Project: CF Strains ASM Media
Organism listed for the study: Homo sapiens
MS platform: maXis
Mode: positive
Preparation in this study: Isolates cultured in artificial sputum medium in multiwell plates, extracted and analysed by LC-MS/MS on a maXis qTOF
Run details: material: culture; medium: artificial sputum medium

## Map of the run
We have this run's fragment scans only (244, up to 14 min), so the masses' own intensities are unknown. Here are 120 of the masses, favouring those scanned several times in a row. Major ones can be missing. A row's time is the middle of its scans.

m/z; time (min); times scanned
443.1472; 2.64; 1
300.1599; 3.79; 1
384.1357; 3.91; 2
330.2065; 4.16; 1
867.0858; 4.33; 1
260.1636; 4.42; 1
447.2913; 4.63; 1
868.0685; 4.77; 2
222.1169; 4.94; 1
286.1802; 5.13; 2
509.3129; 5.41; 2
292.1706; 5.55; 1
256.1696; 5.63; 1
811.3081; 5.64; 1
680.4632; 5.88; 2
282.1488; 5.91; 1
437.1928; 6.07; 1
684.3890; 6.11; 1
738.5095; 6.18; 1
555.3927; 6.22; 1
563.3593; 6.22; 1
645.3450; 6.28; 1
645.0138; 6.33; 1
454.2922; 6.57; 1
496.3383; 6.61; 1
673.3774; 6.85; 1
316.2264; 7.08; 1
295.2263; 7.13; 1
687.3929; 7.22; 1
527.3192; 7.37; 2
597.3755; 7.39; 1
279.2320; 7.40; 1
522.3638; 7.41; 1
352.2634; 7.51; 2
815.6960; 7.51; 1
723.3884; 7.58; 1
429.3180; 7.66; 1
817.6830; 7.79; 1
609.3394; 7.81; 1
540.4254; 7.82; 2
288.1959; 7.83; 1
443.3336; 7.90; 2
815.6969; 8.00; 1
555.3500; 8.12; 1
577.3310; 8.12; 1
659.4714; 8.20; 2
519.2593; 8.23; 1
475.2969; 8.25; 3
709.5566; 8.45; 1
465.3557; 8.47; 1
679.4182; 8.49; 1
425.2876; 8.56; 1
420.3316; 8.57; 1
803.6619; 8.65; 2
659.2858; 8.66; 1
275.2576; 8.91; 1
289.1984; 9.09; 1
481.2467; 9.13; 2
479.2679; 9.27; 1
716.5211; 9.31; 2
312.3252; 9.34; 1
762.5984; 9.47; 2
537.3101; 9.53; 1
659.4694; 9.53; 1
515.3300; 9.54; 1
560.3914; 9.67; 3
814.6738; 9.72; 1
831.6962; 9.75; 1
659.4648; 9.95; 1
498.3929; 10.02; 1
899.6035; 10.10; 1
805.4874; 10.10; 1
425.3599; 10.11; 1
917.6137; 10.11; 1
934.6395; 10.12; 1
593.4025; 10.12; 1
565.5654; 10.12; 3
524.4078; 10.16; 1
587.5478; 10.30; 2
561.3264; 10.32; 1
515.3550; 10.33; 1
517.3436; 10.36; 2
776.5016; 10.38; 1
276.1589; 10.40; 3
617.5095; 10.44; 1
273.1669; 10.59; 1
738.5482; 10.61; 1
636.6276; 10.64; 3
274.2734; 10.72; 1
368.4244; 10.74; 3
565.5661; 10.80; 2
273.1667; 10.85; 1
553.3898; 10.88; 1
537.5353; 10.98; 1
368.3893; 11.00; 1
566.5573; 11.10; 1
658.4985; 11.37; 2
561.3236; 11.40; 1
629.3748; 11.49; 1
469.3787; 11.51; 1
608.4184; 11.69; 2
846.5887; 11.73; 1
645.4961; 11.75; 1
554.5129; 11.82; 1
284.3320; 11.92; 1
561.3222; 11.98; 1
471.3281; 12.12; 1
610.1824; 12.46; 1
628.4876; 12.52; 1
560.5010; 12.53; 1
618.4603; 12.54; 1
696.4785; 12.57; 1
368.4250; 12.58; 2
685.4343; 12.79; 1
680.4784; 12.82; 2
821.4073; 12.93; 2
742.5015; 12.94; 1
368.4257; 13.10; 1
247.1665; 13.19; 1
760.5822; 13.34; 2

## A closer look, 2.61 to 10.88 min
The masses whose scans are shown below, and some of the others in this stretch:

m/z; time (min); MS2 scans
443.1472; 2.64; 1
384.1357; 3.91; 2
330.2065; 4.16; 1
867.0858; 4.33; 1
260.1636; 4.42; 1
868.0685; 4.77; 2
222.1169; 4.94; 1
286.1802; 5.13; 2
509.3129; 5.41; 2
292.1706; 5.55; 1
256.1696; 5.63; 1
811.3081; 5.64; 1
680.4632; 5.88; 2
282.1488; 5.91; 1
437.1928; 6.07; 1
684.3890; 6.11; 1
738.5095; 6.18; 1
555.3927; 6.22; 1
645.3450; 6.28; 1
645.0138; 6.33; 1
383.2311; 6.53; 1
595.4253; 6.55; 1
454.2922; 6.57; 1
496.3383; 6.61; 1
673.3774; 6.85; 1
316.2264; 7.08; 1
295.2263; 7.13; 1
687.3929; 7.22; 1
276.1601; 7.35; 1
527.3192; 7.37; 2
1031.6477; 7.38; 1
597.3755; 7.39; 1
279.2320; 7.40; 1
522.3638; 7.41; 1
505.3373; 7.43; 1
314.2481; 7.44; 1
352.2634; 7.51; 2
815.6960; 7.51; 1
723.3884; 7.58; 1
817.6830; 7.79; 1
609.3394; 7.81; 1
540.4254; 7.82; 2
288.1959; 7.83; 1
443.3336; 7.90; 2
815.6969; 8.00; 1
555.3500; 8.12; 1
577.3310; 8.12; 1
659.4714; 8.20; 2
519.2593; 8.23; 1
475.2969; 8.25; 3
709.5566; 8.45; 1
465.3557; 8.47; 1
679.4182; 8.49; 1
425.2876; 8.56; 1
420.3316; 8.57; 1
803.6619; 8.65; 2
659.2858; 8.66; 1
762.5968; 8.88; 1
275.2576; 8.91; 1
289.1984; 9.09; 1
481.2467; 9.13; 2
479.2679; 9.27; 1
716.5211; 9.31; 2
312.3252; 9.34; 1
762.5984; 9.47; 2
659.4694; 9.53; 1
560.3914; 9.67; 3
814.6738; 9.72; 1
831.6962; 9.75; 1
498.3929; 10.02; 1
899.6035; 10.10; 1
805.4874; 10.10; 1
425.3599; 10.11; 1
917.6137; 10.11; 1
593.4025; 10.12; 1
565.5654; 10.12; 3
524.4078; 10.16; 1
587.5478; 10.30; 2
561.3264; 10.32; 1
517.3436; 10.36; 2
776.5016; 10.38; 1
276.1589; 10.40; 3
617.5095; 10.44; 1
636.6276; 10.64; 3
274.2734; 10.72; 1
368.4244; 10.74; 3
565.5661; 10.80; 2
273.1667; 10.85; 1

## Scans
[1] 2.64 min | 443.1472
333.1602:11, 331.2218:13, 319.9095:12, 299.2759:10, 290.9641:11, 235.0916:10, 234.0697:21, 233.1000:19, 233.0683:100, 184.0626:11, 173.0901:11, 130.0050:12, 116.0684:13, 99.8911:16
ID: [2M+Na]+ of C13H10N2O; best candidate, uncertain: Pyocyanin, C[n+]1c2ccccc2nc2c([O-])cccc21. This ion alone may not settle the call.

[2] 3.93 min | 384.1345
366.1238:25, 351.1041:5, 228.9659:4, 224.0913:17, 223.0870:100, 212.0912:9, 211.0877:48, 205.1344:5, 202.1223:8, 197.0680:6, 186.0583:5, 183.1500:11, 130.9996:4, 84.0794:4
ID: Mass differences fit H2O to 366.1238.

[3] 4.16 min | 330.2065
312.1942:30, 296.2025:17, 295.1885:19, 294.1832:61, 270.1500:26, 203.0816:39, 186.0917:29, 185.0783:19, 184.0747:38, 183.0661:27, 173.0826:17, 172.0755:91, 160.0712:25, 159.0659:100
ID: Mass differences fit H2O to 312.1942.

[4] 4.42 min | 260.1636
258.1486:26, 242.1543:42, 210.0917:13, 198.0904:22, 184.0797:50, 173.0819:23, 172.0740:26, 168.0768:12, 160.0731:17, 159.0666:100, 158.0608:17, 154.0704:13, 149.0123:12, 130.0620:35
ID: Mass differences fit H2O to 242.1543. Composition C16H22NO2+; not identified further.

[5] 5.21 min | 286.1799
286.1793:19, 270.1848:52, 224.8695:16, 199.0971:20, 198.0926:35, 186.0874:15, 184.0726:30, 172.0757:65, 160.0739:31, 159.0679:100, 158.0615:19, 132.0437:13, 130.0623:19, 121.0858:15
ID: Formula candidates: C18H24NO2+, score 0.78. The first would be C18H23NO2 as [M+H]+.

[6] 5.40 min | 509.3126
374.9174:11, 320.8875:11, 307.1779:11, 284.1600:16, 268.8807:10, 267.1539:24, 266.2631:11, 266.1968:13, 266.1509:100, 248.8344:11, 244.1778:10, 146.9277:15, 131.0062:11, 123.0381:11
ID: Best ion formula, uncertain: C32H42N2NaO2+. This ion alone may not settle the call.

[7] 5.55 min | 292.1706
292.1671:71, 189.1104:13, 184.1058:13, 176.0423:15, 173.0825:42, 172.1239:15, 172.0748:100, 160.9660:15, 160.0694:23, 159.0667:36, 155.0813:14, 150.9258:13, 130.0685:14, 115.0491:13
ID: C20H22NO+; most likely C20H21NO as [M+H]+. No structure assigned.

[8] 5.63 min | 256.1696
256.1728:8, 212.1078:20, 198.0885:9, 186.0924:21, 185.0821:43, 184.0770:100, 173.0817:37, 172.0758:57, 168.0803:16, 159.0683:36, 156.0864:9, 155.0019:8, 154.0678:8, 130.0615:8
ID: Formula candidates: C17H22NO+, score 0.95. The first would be C17H21NO as [M+H]+.

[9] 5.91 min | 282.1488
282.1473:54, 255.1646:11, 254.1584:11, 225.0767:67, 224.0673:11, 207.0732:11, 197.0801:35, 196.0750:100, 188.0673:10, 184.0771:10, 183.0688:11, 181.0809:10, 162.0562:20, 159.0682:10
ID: C18H20NO2+; most likely C18H19NO2 as [M+H]+. No structure assigned.
Chance of each structure for C18H19NO2 [M+H]+: 2-butyl-1-ethyl-9H-carbazole-3,4-dione, CCCCC1=C(CC)c2[nH]c3ccccc3c2C(=O)C1=O, p=6%; 2-methyl-1-pentyl-9H-carbazole-3,4-dione, CCCCCC1=C(C)C(=O)C(=O)c2c1[nH]c1ccccc21 (in silico), p=3%; CCCCC12CCC(=O)C(C#N)=C1c1ccc(O)cc1C2, p=3%; none of these, p=88%

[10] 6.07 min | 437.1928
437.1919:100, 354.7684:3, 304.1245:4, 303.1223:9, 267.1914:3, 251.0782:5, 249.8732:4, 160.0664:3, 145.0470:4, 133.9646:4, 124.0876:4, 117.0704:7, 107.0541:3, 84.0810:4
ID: Fragments with one fitting formula: 117.0704 C9H9+, 84.0810 C5H10N+.

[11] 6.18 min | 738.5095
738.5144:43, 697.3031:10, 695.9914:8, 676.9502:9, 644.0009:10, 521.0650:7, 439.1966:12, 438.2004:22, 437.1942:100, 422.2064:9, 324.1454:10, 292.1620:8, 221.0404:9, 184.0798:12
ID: Best ion formula, uncertain: C41H73NO8P+.

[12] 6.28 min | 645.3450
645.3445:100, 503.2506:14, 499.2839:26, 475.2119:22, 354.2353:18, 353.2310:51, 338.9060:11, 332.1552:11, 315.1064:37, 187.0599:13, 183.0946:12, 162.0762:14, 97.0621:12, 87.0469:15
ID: Mass differences fit C6H10O4 to 499.2839. Best ion formula, uncertain: C30H54NaO13+.
Chance of each structure for C30H54O13 [M+Na]+: CCCCCCCC(CC(=O)O)OC(=O)CC(CCCCC)OC1OC(C)C(O)C(O)C1OC1OC(C)C(O)C(O)C1O, p=7%; CCCCCCC(CC(=O)O)OC(=O)CC(CCCCCC)OC1OC(C)C(O)C(O)C1OC1OC(C)C(O)C(O)C1O, p=6%; none of these, p=87%

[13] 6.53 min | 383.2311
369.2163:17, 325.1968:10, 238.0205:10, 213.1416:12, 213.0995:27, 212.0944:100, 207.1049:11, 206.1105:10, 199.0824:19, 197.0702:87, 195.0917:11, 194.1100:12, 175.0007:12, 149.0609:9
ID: Best ion formula, uncertain: C23H31N2O3+. This scan alone may not settle the call.
Chance of each structure for C23H30N2O3 [M+H]+: CCC(C)C(=O)C(CCC(C)=O)C(=N)c1c(O)ccc2cc(N(C)C)ccc12, p=24%; none of these, p=76%

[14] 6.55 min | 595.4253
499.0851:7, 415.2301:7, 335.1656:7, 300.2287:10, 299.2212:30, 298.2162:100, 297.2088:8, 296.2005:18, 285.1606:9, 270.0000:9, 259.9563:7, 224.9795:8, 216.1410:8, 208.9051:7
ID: Best ion formula, uncertain: C40H55N2O2+.

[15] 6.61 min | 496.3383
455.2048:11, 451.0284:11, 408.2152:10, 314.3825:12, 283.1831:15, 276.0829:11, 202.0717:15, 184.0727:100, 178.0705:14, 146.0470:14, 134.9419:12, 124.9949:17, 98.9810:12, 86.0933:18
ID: Best ion formula, uncertain: C24H51NO7P+.

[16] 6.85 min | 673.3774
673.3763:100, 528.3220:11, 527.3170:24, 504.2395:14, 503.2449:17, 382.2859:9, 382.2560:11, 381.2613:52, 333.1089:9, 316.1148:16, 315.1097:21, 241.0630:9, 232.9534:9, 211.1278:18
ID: Mass differences fit C6H10O4 to 527.3170. C32H58NaO13+; most likely C32H58O13 as [M+Na]+. No structure assigned.
Chance of each structure for C32H58O13 [M+Na]+: Rha-Rha-C10-C10, CCCCCCCC(CC(=O)O)OC(=O)CC(CCCCCCC)OC1OC(C)C(O)C(O)C1OC1OC(C)C(O)C(O)C1O, p=38%; CCCCCCCC(CC(=O)O)OC(=O)CC(CCCCCCC)OC1OC(C)C(O)C(OC2OC(C)C(O)C(O)C2O)C1O, p=8%; CCCCCC(C)C(CC(=O)O)OC(=O)CC(OC1OC(C)C(O)C(O)C1OC1OC(C)C(O)C(O)C1O)C(C)CCCCC, p=7%; none of these, p=47%

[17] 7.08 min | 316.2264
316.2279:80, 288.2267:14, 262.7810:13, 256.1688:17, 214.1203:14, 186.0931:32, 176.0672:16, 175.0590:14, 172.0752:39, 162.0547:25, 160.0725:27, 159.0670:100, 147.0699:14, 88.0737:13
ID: C20H30NO2+; most likely C20H29NO2 as [M+H]+. No structure assigned.

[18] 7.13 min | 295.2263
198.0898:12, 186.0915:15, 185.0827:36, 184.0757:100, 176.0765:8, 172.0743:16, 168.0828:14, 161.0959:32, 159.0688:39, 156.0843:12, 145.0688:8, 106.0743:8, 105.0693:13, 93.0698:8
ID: Fragments with one fitting formula: 93.0698 C7H9+.

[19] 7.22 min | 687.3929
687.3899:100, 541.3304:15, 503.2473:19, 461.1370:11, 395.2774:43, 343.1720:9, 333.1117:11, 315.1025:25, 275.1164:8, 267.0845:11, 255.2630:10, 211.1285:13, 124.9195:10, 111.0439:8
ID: Best ion formula, uncertain: C33H60NaO13+.

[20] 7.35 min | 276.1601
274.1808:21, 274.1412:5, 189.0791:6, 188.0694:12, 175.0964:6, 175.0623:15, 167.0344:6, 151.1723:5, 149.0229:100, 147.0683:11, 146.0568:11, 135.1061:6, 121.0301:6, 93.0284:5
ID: C16H22NO3+; most likely C16H21NO3 as [M+H]+. No structure assigned.

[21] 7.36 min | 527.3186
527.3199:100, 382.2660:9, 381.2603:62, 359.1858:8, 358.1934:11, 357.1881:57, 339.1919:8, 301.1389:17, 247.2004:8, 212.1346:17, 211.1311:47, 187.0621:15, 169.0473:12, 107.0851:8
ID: Mass differences fit C6H10O4 to 381.2603. Tentatively Rha-C10-C10, CCCCCCCC(CC(=O)O)OC(=O)CC(CCCCCCC)OC1OC(C)C(O)C(O)C1O or a related isomer (C26H48O9, [M+Na]+).

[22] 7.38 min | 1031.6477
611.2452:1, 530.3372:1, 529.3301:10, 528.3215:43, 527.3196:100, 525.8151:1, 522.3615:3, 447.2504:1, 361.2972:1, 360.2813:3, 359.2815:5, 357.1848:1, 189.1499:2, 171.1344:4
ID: Appears at about the same time as scan 21, and the two masses fit one molecule, C26H48O9, as [M+Na]+ there and [2M+Na]+ here. The ion is then C52H96NaO18+.

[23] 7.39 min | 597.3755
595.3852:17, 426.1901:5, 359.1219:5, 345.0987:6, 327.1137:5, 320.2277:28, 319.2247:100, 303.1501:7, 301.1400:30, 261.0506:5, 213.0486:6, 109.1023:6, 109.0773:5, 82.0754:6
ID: Fragments with one fitting formula: 109.1023 C8H13+, 109.0773 C6H9N2+.

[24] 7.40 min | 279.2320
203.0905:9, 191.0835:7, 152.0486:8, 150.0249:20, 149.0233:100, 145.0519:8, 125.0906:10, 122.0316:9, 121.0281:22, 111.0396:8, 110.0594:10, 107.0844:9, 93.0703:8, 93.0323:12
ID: Best ion formula, uncertain: C16H32NaO2+. This ion alone may not settle the call. Some main peaks are unassigned, so the spectrum may be mixed.

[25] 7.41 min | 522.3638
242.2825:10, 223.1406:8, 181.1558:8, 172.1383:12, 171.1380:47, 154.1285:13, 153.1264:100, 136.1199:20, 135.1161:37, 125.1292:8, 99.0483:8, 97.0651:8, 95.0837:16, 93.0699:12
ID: Comes out with scan 21, and together they fit one molecule, C26H48O9, as [M+Na]+ there and [M+NH4]+ here. Likely Rha-C10-C10, CCCCCCCC(CC(=O)O)OC(=O)CC(CCCCCCC)OC1OC(C)C(O)C(O)C1O or a close isomer (C26H48O9, [M+NH4]+). Likely class: Fatty Acyls.
Chance of each structure for C26H48O9 [M+NH4]+: Rha-C10-C10, CCCCCCCC(CC(=O)O)OC(=O)CC(CCCCCCC)OC1OC(C)C(O)C(O)C1O, p=43%; none of these, p=57%

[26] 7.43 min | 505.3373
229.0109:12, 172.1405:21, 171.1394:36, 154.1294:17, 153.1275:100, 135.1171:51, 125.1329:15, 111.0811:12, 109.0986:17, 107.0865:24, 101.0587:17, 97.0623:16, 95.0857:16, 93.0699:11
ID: Comes out with scan 25, and the two masses fit one molecule, C26H48O9, as [M+NH4]+ there and [M+H]+ here. Tentative: Rha-C10-C10 (C26H48O9, [M+H]+), CCCCCCCC(CC(=O)O)OC(=O)CC(CCCCCCC)OC1OC(C)C(O)C(O)C1O, or a close isomer.

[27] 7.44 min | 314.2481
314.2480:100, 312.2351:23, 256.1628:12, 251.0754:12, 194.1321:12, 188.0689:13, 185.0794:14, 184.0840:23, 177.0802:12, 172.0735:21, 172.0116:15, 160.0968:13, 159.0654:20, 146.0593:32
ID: Best ion formula, uncertain: C21H32NO+. This scan alone may not settle the call. Some main peaks are unassigned, so the spectrum may be mixed.

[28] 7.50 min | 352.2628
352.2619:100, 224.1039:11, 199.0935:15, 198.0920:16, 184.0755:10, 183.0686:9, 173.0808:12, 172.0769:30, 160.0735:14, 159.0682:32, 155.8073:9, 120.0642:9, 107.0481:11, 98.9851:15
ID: Formula candidates: C24H34NO+, score 0.63. The first would be C24H33NO as [M+H]+.

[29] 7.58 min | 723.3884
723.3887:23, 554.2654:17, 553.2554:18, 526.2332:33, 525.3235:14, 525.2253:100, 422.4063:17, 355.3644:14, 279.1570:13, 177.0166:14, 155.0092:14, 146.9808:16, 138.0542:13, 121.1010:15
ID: Fragments with one fitting formula: 121.1010 C9H13+.

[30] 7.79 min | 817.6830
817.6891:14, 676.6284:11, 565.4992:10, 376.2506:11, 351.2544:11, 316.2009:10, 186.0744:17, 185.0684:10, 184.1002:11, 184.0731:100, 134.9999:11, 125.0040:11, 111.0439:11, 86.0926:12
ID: Best ion formula, uncertain: C46H94N2O7P+.

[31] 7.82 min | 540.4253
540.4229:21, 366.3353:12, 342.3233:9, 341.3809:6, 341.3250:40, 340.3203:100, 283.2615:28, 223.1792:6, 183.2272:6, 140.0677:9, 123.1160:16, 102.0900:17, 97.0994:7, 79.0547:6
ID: Best ion formula, uncertain: C31H58NO6+.

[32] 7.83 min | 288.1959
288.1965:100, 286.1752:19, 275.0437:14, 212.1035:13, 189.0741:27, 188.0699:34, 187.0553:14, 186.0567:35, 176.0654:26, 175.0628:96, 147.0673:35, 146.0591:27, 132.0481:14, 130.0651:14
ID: Composition C18H26NO2+; not identified further.

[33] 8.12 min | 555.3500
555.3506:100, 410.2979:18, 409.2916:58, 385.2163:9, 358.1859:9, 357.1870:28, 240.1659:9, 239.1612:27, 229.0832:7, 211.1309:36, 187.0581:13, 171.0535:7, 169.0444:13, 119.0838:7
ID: Mass differences fit C6H10O4 to 409.2916. Tentatively CCCCCCCCCC(CC(=O)O)OC(=O)CC(CCCCCCC)OC1OC(C)C(O)C(O)C1O or a related isomer (C28H52O9, [M+Na]+). Likely class: Fatty Acyls. This scan alone may not settle the call.
Chance of each structure for C28H52O9 [M+Na]+: CCCCCCCCCC(CC(=O)O)OC(=O)CC(CCCCCCC)OC1OC(C)C(O)C(O)C1O, p=36%; CCCCCCCCCC(CC(=O)OC(CCCCCCC)CC(=O)O)OC1OC(C)C(O)C(O)C1O, p=13%; none of these, p=51%

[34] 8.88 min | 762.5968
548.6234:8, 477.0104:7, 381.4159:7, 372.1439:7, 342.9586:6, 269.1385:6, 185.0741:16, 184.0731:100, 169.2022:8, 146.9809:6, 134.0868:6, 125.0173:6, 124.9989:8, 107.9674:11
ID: Likely the lipid PC 34:0 (C42H84NO8P, [M+H]+).

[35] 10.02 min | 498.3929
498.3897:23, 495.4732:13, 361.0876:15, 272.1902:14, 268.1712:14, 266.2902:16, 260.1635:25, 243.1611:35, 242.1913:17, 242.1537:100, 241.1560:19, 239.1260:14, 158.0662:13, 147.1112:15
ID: Best ion formula, uncertain: C32H52NO3+.

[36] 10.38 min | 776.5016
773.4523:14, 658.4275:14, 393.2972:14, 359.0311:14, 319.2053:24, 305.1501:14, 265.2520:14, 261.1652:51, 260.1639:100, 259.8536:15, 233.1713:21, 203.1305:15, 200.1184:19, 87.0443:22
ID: Fragments with one fitting formula: 87.0443 C4H7O2+.

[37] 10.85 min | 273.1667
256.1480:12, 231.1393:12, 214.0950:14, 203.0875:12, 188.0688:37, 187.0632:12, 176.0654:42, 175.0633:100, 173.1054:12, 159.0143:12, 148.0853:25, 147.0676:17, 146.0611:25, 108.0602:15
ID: No confident match or formula.

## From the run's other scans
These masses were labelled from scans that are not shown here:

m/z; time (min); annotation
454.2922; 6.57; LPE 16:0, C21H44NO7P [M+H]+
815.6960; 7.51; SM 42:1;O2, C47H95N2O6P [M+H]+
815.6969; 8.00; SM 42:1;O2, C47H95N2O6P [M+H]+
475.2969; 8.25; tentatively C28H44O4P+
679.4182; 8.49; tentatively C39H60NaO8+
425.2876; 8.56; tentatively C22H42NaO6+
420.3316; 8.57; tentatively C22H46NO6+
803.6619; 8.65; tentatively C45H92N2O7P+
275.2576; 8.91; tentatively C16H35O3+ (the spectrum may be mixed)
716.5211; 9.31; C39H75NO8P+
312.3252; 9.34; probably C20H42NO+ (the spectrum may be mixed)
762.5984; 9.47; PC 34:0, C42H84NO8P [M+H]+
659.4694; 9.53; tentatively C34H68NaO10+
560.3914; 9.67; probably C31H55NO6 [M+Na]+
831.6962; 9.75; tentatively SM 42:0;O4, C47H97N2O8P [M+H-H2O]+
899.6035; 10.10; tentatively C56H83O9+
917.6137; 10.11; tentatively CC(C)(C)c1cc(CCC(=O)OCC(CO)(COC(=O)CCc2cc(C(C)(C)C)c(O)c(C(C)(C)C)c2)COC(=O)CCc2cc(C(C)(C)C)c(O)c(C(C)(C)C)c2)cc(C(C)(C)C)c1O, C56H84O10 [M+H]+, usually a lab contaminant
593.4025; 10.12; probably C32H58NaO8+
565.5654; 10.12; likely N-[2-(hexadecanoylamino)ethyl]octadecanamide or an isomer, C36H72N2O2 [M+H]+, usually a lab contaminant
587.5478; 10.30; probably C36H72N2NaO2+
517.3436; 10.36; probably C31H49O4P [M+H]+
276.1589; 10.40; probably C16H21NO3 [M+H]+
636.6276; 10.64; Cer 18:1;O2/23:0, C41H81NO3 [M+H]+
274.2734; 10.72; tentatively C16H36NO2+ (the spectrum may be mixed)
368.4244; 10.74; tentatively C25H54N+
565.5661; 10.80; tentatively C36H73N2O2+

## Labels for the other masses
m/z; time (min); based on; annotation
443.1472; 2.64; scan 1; tentatively Pyocyanin, C13H10N2O [2M+Na]+
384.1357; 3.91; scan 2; not assigned
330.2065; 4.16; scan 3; not assigned
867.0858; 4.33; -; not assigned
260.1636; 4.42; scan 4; probably C16H22NO2+
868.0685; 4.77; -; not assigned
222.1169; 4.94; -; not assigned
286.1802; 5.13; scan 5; not assigned
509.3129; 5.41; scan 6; tentatively C32H42N2NaO2+
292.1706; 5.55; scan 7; probably C20H21NO [M+H]+
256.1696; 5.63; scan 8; not assigned
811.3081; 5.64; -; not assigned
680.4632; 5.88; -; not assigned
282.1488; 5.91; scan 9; probably C18H19NO2 [M+H]+
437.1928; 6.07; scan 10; not assigned
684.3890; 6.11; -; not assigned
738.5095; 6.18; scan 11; tentatively C41H73NO8P+
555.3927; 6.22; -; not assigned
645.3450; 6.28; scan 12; tentatively C30H54NaO13+
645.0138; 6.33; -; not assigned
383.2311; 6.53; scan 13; tentatively C23H31N2O3+
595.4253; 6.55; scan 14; tentatively C40H55N2O2+
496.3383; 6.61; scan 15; tentatively C24H51NO7P+
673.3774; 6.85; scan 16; probably C32H58O13 [M+Na]+
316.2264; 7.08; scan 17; probably C20H29NO2 [M+H]+
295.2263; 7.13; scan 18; not assigned
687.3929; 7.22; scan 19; tentatively C33H60NaO13+
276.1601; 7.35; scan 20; probably C16H21NO3 [M+H]+
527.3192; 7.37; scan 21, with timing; probably [M+Na]+ of the molecule that gives 522.3638 (likely Rha-C10-C10 or an isomer)
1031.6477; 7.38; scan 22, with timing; probably [2M+Na]+ of the molecule that gives 522.3638 (likely Rha-C10-C10 or an isomer)
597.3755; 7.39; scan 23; not assigned
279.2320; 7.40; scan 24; tentatively C16H32NaO2+ (the spectrum may be mixed)
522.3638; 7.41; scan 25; likely Rha-C10-C10 or an isomer, C26H48O9 [M+NH4]+
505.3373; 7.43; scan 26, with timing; probably [M+H]+ of the molecule that gives 522.3638 (likely Rha-C10-C10 or an isomer)
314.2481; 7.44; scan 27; tentatively C21H32NO+ (the spectrum may be mixed)
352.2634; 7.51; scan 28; not assigned
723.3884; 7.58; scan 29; not assigned
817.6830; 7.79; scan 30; tentatively C46H94N2O7P+
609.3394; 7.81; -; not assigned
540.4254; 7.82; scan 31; tentatively C31H58NO6+
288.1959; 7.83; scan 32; probably C18H26NO2+
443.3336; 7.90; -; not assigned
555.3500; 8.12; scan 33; tentatively CCCCCCCCCC(CC(=O)O)OC(=O)CC(CCCCCCC)OC1OC(C)C(O)C(O)C1O or an isomer, C28H52O9 [M+Na]+
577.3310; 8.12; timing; probably [M+2Na-H]+ of the molecule that gives 555.3500 (C28H52O9)
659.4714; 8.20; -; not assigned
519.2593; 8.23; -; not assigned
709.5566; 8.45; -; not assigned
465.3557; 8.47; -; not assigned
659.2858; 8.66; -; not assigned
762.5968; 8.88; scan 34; likely PC 34:0, C42H84NO8P [M+H]+
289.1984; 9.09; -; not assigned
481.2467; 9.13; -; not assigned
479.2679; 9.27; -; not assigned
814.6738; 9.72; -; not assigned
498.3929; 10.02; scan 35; tentatively C32H52NO3+
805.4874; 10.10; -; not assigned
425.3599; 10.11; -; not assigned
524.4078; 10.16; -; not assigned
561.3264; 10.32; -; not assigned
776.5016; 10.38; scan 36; not assigned
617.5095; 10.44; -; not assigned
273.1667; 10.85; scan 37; not assigned

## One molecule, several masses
- At 7.41 min, 4 masses probably come from one molecule, likely Rha-C10-C10 or an isomer (C26H48O9): 522.3638 [M+NH4]+, 505.3373 [M+H]+, 527.3192 [M+Na]+ and 1031.6477 [2M+Na]+.
- At 8.12 min, 2 masses probably come from one molecule, tentatively CCCCCCCCCC(CC(=O)O)OC(=O)CC(CCCCCCC)OC1OC(C)C(O)C(O)C1O or an isomer (C28H52O9): 555.3500 [M+Na]+ and 577.3310 [M+2Na-H]+.